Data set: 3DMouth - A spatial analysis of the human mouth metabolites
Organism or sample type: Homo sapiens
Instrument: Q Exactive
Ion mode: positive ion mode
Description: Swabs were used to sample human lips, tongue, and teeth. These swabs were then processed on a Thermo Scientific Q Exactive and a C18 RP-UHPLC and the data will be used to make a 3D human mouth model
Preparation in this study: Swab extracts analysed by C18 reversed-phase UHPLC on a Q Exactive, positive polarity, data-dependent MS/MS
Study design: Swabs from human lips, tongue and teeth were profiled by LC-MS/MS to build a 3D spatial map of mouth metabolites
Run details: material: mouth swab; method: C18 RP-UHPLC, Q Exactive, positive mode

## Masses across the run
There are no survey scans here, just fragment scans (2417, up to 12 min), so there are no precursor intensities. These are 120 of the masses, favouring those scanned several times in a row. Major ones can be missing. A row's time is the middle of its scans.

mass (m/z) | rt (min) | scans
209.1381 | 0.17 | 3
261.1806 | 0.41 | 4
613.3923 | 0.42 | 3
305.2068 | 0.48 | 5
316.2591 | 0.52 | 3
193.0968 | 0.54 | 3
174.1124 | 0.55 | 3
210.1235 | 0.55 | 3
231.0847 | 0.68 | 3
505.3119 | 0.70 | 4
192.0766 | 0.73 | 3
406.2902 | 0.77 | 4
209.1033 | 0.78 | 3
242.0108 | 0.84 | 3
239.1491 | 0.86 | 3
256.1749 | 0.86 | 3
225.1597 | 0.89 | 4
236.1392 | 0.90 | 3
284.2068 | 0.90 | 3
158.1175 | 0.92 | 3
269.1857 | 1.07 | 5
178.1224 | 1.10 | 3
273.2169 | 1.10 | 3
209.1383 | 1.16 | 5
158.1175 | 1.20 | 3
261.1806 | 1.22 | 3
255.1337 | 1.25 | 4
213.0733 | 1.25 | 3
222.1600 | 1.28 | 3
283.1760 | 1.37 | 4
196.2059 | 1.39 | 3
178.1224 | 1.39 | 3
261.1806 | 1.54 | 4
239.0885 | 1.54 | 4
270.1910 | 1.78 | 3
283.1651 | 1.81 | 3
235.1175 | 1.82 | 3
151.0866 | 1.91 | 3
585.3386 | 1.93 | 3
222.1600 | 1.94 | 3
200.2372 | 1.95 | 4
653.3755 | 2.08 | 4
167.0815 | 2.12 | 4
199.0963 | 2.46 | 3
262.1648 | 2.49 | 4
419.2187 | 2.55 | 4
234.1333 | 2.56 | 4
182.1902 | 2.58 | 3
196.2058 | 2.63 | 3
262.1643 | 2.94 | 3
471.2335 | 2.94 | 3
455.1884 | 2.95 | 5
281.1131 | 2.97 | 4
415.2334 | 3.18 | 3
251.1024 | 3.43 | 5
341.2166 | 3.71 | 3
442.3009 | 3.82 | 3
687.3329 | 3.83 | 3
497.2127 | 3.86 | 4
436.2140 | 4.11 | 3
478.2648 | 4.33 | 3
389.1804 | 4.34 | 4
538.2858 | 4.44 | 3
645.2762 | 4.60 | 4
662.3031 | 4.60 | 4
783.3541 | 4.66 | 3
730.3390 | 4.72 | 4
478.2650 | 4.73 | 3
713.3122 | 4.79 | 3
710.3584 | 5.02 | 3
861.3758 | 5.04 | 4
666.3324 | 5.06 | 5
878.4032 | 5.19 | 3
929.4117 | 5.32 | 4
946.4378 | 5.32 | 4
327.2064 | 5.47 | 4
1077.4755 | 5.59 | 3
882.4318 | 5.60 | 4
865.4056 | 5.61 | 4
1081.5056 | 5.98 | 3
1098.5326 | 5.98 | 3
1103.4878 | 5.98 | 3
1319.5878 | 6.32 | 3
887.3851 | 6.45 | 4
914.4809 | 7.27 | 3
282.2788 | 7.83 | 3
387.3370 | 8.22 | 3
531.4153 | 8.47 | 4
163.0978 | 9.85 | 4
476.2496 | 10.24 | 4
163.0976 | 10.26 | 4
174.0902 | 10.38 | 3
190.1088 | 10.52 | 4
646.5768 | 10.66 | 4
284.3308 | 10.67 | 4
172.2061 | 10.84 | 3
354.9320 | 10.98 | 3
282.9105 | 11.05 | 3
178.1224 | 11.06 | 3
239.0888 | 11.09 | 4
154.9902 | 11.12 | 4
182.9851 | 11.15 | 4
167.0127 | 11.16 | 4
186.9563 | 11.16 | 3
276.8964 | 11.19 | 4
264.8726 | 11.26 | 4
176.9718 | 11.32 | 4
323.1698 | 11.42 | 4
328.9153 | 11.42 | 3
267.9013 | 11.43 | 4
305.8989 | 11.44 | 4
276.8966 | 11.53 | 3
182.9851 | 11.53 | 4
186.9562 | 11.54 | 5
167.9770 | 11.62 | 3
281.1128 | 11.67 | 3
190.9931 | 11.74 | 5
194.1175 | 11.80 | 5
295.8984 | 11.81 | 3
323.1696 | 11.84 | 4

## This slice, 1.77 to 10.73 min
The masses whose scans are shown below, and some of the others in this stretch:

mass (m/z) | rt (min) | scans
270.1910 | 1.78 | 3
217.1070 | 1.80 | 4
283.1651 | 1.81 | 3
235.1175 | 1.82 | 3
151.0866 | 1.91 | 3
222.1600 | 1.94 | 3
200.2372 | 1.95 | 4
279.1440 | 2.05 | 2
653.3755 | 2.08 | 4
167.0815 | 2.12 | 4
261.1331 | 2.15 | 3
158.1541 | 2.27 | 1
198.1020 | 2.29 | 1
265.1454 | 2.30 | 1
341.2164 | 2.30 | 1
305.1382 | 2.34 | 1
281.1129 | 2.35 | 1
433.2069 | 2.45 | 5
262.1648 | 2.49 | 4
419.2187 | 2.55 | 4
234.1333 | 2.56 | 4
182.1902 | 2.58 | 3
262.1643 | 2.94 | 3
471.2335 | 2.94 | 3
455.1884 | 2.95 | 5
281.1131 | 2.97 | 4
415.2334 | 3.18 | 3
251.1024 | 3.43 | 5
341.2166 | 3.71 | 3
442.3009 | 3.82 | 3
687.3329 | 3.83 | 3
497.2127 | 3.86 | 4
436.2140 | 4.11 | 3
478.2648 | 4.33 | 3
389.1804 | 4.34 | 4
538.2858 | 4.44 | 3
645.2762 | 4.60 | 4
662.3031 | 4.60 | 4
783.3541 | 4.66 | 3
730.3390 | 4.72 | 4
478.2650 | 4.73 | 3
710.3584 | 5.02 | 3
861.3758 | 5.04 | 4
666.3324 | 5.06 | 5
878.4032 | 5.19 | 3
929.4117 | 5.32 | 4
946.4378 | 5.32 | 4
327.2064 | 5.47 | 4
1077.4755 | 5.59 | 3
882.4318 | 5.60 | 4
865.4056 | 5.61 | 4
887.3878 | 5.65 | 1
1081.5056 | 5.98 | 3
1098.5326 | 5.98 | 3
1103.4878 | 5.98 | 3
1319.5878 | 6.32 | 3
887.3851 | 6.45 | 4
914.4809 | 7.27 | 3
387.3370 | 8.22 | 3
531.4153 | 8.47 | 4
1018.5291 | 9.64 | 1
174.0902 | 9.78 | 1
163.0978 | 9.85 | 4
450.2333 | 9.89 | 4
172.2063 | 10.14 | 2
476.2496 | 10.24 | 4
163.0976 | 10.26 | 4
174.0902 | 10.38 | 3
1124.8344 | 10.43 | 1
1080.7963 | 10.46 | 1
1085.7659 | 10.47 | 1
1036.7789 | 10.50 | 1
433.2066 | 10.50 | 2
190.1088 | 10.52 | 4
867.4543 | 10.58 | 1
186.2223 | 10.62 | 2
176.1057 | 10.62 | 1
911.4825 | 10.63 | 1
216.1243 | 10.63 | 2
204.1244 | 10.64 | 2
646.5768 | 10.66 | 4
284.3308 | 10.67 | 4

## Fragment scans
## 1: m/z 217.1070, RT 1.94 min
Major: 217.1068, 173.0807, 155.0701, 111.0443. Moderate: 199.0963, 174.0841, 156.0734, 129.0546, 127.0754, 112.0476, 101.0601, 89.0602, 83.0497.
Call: Ion formula C10H17O5+; adduct and structure open. Confidence 0.99.

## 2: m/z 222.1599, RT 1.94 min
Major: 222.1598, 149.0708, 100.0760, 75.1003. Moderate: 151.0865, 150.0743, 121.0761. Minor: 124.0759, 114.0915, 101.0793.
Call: Likely formula C12H19N3O ([M+H]+, ion C12H20N3O+). Confidence 0.99. Class: Benzene and substituted derivatives.
Chance of each structure for C12H19N3O [M+H]+: 3-(3-amino-4-methylphenyl)-1,1-diethylurea, CCN(CC)C(=O)Nc1ccc(C)c(N)c1, p=12%; 3-(3-amino-2-methylphenyl)-1,1-diethylurea, CCN(CC)C(=O)Nc1cccc(N)c1C, p=11%; 3-(5-amino-2-methylphenyl)-1,1-diethylurea, CCN(CC)C(=O)Nc1cc(N)ccc1C, p=8%; not listed, p=69%

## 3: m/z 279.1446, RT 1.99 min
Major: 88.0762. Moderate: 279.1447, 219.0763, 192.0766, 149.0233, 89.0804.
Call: Likely formula C13H18N4O3 ([M+H]+, ion C13H19N4O3+). Confidence 0.87.

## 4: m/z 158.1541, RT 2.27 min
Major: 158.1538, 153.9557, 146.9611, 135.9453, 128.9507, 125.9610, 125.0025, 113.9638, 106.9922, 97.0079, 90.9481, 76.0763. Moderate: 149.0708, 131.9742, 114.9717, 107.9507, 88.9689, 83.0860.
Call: Likely formula C9H19NO ([M+H]+, ion C9H20NO+). Some main peaks are unassigned, so the spectrum may be mixed.

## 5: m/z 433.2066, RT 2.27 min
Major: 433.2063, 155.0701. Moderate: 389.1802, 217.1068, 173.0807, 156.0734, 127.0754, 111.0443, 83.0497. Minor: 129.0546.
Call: [M+H]+ of C20H32O10; best candidate, uncertain: 1,4,7,14,17,20-hexaoxacyclohexacosane-8,13,21,26-tetrone, O=C1CCCCC(=O)OCCOCCOC(=O)CCCCC(=O)OCCOCCO1. Confidence 0.67. Class: Carboxylic acids and derivatives.
Chance of each structure for C20H32O10 [M+H]+: 1,4,7,14,17,20-hexaoxacyclohexacosane-8,13,21,26-tetrone, O=C1CCCCC(=O)OCCOCCOC(=O)CCCCC(=O)OCCOCCO1, p=67%; not listed, p=33%

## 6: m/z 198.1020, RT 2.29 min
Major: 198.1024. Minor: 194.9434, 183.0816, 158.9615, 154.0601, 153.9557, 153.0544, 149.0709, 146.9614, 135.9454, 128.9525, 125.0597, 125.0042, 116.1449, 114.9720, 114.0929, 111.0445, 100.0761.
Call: Formula: undetermined. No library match.

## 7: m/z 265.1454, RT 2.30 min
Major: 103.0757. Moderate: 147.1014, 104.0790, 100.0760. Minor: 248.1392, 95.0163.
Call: Best ion formula, uncertain: C15H21O4+. This scan alone may not settle the call. Confidence 0.86.

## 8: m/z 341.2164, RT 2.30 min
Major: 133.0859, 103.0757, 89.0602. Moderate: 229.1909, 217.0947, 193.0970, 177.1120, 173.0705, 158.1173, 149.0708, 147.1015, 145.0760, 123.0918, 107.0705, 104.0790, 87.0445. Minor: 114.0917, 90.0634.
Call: Tentatively COCCOCCOCCOCCOCCOCCOCCO or a related isomer (C15H32O8, [M+H]+). Confidence 0.52. Class: Organooxygen compounds.
Chance of each structure for C15H32O8 [M+H]+: COCCOCCOCCOCCOCCOCCOCCO, p=39%; not listed, p=61%

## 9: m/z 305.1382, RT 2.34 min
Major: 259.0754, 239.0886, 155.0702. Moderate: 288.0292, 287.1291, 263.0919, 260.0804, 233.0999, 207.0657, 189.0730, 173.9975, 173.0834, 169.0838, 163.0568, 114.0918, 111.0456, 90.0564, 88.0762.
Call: Precursor loses H2O to 287.1291. Fragments with one fitting formula: 111.0456 C6H7O2+, 90.0564 C3H8NO2+, 88.0762 C4H10NO+. Formula: undetermined. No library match.

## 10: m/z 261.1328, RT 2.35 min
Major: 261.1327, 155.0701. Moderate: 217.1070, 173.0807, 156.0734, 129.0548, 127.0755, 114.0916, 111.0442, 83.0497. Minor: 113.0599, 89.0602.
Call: Reads as magnesium adduct ion (MgC12H19N3O2+). Confidence 0.65.

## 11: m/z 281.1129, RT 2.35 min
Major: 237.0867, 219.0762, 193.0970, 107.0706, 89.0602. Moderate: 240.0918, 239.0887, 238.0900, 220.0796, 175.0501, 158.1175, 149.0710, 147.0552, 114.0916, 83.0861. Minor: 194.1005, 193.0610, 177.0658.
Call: Fragments with one fitting formula: 107.0706 C4H11O3+, 89.0602 C4H9O2+, 83.0861 C6H11+. Possible markers: 89.0602 (polyethylene glycol unit). Tentative formulas, best first: C13H17N2O5+, score 0.41. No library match.

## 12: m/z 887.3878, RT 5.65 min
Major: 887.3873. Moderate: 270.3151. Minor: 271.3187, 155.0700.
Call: Best ion formula, uncertain: C40H64NaO20+. This scan alone may not settle the call.

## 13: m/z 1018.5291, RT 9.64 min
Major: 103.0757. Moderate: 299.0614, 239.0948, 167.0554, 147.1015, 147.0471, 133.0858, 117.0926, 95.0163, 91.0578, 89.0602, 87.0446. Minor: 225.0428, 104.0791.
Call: Fragments with one fitting formula: 117.0926 C6H13O2+, 89.0602 C4H9O2+, 87.0446 C4H7O2+. Formula: undetermined. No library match.

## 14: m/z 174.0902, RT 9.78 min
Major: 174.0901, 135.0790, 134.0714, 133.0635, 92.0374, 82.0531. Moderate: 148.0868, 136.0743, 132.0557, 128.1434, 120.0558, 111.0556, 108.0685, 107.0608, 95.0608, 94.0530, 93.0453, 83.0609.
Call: Formula: undetermined. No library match.

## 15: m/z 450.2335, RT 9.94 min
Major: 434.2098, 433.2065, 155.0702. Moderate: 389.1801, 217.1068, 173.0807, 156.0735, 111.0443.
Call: Precursor loses NH3 to 433.2065. Likely 1,4,7,14,17,20-hexaoxacyclohexacosane-8,13,21,26-tetrone, O=C1CCCCC(=O)OCCOCCOC(=O)CCCCC(=O)OCCOCCO1 (C20H32O10, [M+NH4]+). Confidence 0.74. Class: Carboxylic acids and derivatives.
Chance of each structure for C20H32O10 [M+NH4]+: 1,4,7,14,17,20-hexaoxacyclohexacosane-8,13,21,26-tetrone, O=C1CCCCC(=O)OCCOCCOC(=O)CCCCC(=O)OCCOCCO1, p=74%; not listed, p=26%

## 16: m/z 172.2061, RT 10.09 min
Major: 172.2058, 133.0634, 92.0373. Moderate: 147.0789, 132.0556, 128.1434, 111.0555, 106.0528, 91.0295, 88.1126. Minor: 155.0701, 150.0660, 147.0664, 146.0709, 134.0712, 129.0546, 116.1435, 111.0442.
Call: Precursor loses C4H8 to 116.1435. Best ion formula, uncertain: C11H26N+. This spectrum alone may not be enough to confirm it.

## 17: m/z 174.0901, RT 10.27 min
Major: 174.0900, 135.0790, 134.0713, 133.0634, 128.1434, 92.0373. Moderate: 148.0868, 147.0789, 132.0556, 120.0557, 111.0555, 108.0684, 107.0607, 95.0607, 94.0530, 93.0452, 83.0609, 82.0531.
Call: Formula: undetermined. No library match.

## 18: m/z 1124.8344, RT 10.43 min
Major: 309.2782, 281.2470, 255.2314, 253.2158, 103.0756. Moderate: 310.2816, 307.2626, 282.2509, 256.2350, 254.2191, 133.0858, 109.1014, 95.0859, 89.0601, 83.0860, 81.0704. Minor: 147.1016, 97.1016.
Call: Fragments with one fitting formula: 109.1014 C8H13+, 95.0859 C7H11+, 89.0601 C4H9O2+, 83.0860 C6H11+, 81.0704 C6H9+. Formula: undetermined. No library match.

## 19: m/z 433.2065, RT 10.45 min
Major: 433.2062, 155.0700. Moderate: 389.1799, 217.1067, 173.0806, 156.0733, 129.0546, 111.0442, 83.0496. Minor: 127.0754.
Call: [M+H]+ of C20H32O10; best candidate, uncertain: 1,4,7,14,17,20-hexaoxacyclohexacosane-8,13,21,26-tetrone, O=C1CCCCC(=O)OCCOCCOC(=O)CCCCC(=O)OCCOCCO1. Confidence 0.67.
Chance of each structure for C20H32O10 [M+H]+: 1,4,7,14,17,20-hexaoxacyclohexacosane-8,13,21,26-tetrone, O=C1CCCCC(=O)OCCOCCOC(=O)CCCCC(=O)OCCOCCO1, p=67%; not listed, p=33%

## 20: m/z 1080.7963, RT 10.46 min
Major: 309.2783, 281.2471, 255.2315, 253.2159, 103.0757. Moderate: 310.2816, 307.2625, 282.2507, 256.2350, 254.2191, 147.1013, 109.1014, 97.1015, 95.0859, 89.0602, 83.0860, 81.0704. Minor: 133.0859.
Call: Fragments with one fitting formula: 109.1014 C8H13+, 95.0859 C7H11+, 89.0602 C4H9O2+, 83.0860 C6H11+, 81.0704 C6H9+. Formula: undetermined. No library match.

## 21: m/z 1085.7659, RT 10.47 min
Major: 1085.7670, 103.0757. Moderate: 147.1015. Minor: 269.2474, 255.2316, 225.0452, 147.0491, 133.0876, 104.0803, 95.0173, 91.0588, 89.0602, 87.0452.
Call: Fragments with one fitting formula: 89.0602 C4H9O2+, 87.0452 C4H7O2+. Formula: undetermined. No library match.

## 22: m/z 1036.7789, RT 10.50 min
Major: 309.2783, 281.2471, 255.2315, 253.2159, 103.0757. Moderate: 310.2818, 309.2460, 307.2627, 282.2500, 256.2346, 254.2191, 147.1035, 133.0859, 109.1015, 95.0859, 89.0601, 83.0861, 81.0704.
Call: Fragments with one fitting formula: 109.1015 C8H13+, 95.0859 C7H11+, 89.0601 C4H9O2+, 83.0861 C6H11+, 81.0704 C6H9+. Formula: undetermined. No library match.

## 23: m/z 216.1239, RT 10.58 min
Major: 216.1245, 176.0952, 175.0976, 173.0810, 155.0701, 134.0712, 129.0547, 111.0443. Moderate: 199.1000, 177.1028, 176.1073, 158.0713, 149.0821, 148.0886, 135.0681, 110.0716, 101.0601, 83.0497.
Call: Best ion formula, uncertain: C9H15N5Na+. Another ion of the same compound would help confirm this. Confidence 0.66.

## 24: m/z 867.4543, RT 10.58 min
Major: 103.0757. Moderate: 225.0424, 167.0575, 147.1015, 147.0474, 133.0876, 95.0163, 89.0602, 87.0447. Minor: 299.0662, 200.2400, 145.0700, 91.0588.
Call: Fragments with one fitting formula: 89.0602 C4H9O2+, 87.0447 C4H7O2+. Formula: undetermined. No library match.

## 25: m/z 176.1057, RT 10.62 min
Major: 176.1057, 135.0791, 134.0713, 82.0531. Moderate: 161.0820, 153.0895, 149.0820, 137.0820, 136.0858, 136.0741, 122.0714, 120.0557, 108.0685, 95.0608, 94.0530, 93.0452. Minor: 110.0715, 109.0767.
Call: Best ion formula, uncertain: C11H14NO+. This scan alone may not settle the call.

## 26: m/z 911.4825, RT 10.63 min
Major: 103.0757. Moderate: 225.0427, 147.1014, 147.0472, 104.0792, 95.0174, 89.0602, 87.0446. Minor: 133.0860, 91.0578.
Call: Fragments with one fitting formula: 89.0602 C4H9O2+, 87.0446 C4H7O2+. Formula: undetermined. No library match.

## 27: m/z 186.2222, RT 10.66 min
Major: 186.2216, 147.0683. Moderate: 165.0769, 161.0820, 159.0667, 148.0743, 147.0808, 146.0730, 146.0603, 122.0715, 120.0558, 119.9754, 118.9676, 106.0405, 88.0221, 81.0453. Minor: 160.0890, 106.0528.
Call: Best ion formula, uncertain: C12H28N+. May be an in-source fragment.

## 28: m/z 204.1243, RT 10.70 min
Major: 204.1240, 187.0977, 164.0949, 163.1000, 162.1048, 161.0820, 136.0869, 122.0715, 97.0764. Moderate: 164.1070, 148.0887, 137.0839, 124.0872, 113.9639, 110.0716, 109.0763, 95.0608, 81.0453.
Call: Precursor loses NH3 to 187.0977. Ion formula C10H14N5+; adduct and structure open. Confidence 1.00.

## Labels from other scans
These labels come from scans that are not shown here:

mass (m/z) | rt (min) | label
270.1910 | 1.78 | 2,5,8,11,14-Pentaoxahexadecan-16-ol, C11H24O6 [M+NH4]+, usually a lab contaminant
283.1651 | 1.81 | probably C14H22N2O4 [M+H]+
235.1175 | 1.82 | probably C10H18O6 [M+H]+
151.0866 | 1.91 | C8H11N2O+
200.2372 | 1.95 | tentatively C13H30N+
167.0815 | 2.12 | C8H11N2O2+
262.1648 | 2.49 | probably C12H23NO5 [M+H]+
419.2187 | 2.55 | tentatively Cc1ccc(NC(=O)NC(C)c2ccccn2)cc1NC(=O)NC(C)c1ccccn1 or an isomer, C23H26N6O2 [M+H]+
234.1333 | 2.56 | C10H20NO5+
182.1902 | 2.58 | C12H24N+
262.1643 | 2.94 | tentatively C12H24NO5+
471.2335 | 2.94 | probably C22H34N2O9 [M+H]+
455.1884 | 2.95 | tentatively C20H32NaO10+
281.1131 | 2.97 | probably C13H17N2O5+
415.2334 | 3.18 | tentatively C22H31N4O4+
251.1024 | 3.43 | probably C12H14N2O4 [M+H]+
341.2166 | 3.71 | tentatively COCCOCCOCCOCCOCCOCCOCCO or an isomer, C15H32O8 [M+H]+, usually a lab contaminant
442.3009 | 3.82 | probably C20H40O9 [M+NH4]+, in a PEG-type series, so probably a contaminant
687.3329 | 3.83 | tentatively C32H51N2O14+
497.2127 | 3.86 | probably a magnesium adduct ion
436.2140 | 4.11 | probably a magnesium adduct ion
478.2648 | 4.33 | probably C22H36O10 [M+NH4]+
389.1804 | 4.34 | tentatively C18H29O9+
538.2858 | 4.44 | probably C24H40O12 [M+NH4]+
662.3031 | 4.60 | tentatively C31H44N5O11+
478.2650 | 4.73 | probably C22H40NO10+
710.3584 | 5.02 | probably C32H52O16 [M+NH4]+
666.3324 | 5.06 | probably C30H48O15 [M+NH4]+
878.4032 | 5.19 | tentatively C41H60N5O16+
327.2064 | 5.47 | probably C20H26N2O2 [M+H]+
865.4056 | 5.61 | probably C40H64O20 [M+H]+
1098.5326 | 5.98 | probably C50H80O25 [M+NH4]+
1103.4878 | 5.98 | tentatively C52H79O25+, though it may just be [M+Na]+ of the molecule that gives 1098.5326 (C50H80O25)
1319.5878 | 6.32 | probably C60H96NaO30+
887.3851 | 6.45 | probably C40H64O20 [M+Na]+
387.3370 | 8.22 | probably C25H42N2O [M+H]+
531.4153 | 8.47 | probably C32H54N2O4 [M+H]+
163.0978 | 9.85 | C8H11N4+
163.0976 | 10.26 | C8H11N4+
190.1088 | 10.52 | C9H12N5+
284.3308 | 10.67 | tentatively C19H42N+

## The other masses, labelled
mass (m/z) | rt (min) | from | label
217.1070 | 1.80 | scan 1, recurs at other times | C10H17O5+ (perhaps background, or a peak's tail)
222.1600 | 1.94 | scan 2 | probably C12H19N3O [M+H]+
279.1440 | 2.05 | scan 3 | probably C13H18N4O3 [M+H]+
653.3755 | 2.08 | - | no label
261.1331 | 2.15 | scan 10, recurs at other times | probably a magnesium adduct ion (perhaps background, or a peak's tail)
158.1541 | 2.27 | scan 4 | probably C9H19NO [M+H]+ (the spectrum may be mixed)
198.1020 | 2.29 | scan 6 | no label
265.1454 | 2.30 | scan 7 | tentatively C15H21O4+, in a PEG-type series, so probably a contaminant
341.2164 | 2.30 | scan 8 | tentatively COCCOCCOCCOCCOCCOCCOCCO or an isomer, C15H32O8 [M+H]+, usually a lab contaminant
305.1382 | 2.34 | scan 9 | no label
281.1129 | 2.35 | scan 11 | no label
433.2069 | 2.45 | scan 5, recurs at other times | tentatively 1,4,7,14,17,20-hexaoxacyclohexacosane-8,13,21,26-tetrone, C20H32O10 [M+H]+, usually a lab contaminant (perhaps background, or a peak's tail)
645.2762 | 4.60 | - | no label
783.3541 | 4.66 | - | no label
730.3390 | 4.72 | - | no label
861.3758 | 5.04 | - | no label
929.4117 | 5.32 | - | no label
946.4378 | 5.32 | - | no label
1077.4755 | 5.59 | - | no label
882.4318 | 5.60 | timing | probably [M+NH4]+ of the molecule that gives 865.4056 (C40H64O20)
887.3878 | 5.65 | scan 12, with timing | probably [M+Na]+ of the molecule that gives 865.4056 (C40H64O20)
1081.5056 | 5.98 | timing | probably [M+H]+ of the molecule that gives 1098.5326 (C50H80O25)
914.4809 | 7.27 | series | likely a PEG-type polymer or detergent, in a series with steps of C2H4O
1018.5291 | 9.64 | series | likely a PEG-type polymer or detergent, in a series with steps of C2H4O
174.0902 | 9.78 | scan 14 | no label
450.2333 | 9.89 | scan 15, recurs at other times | likely 1,4,7,14,17,20-hexaoxacyclohexacosane-8,13,21,26-tetrone, C20H32O10 [M+NH4]+, usually a lab contaminant (perhaps background, or a peak's tail)
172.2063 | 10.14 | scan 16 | tentatively C11H26N+
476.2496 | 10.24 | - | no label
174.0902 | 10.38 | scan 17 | no label
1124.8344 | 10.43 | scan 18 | no label
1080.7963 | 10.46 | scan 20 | no label
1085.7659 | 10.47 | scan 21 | no label
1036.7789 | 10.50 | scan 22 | no label
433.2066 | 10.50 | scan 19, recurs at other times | tentatively 1,4,7,14,17,20-hexaoxacyclohexacosane-8,13,21,26-tetrone, C20H32O10 [M+H]+, usually a lab contaminant (perhaps background, or a peak's tail)
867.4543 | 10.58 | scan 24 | no label
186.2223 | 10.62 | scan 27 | tentatively C12H28N+
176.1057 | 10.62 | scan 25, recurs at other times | tentatively C11H14NO+ (perhaps background, or a peak's tail)
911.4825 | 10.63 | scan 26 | no label
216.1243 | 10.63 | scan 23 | tentatively C9H15N5Na+
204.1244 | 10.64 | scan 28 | C10H14N5+
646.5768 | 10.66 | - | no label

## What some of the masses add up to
- At 5.61 min, 3 masses probably come from one molecule, C40H64O20: 865.4056 [M+H]+, 887.3878 [M+Na]+ and 882.4318 [M+NH4]+.
- At 5.98 min, 2 masses probably come from one molecule, C50H80O25: 1098.5326 [M+NH4]+ and 1081.5056 [M+H]+.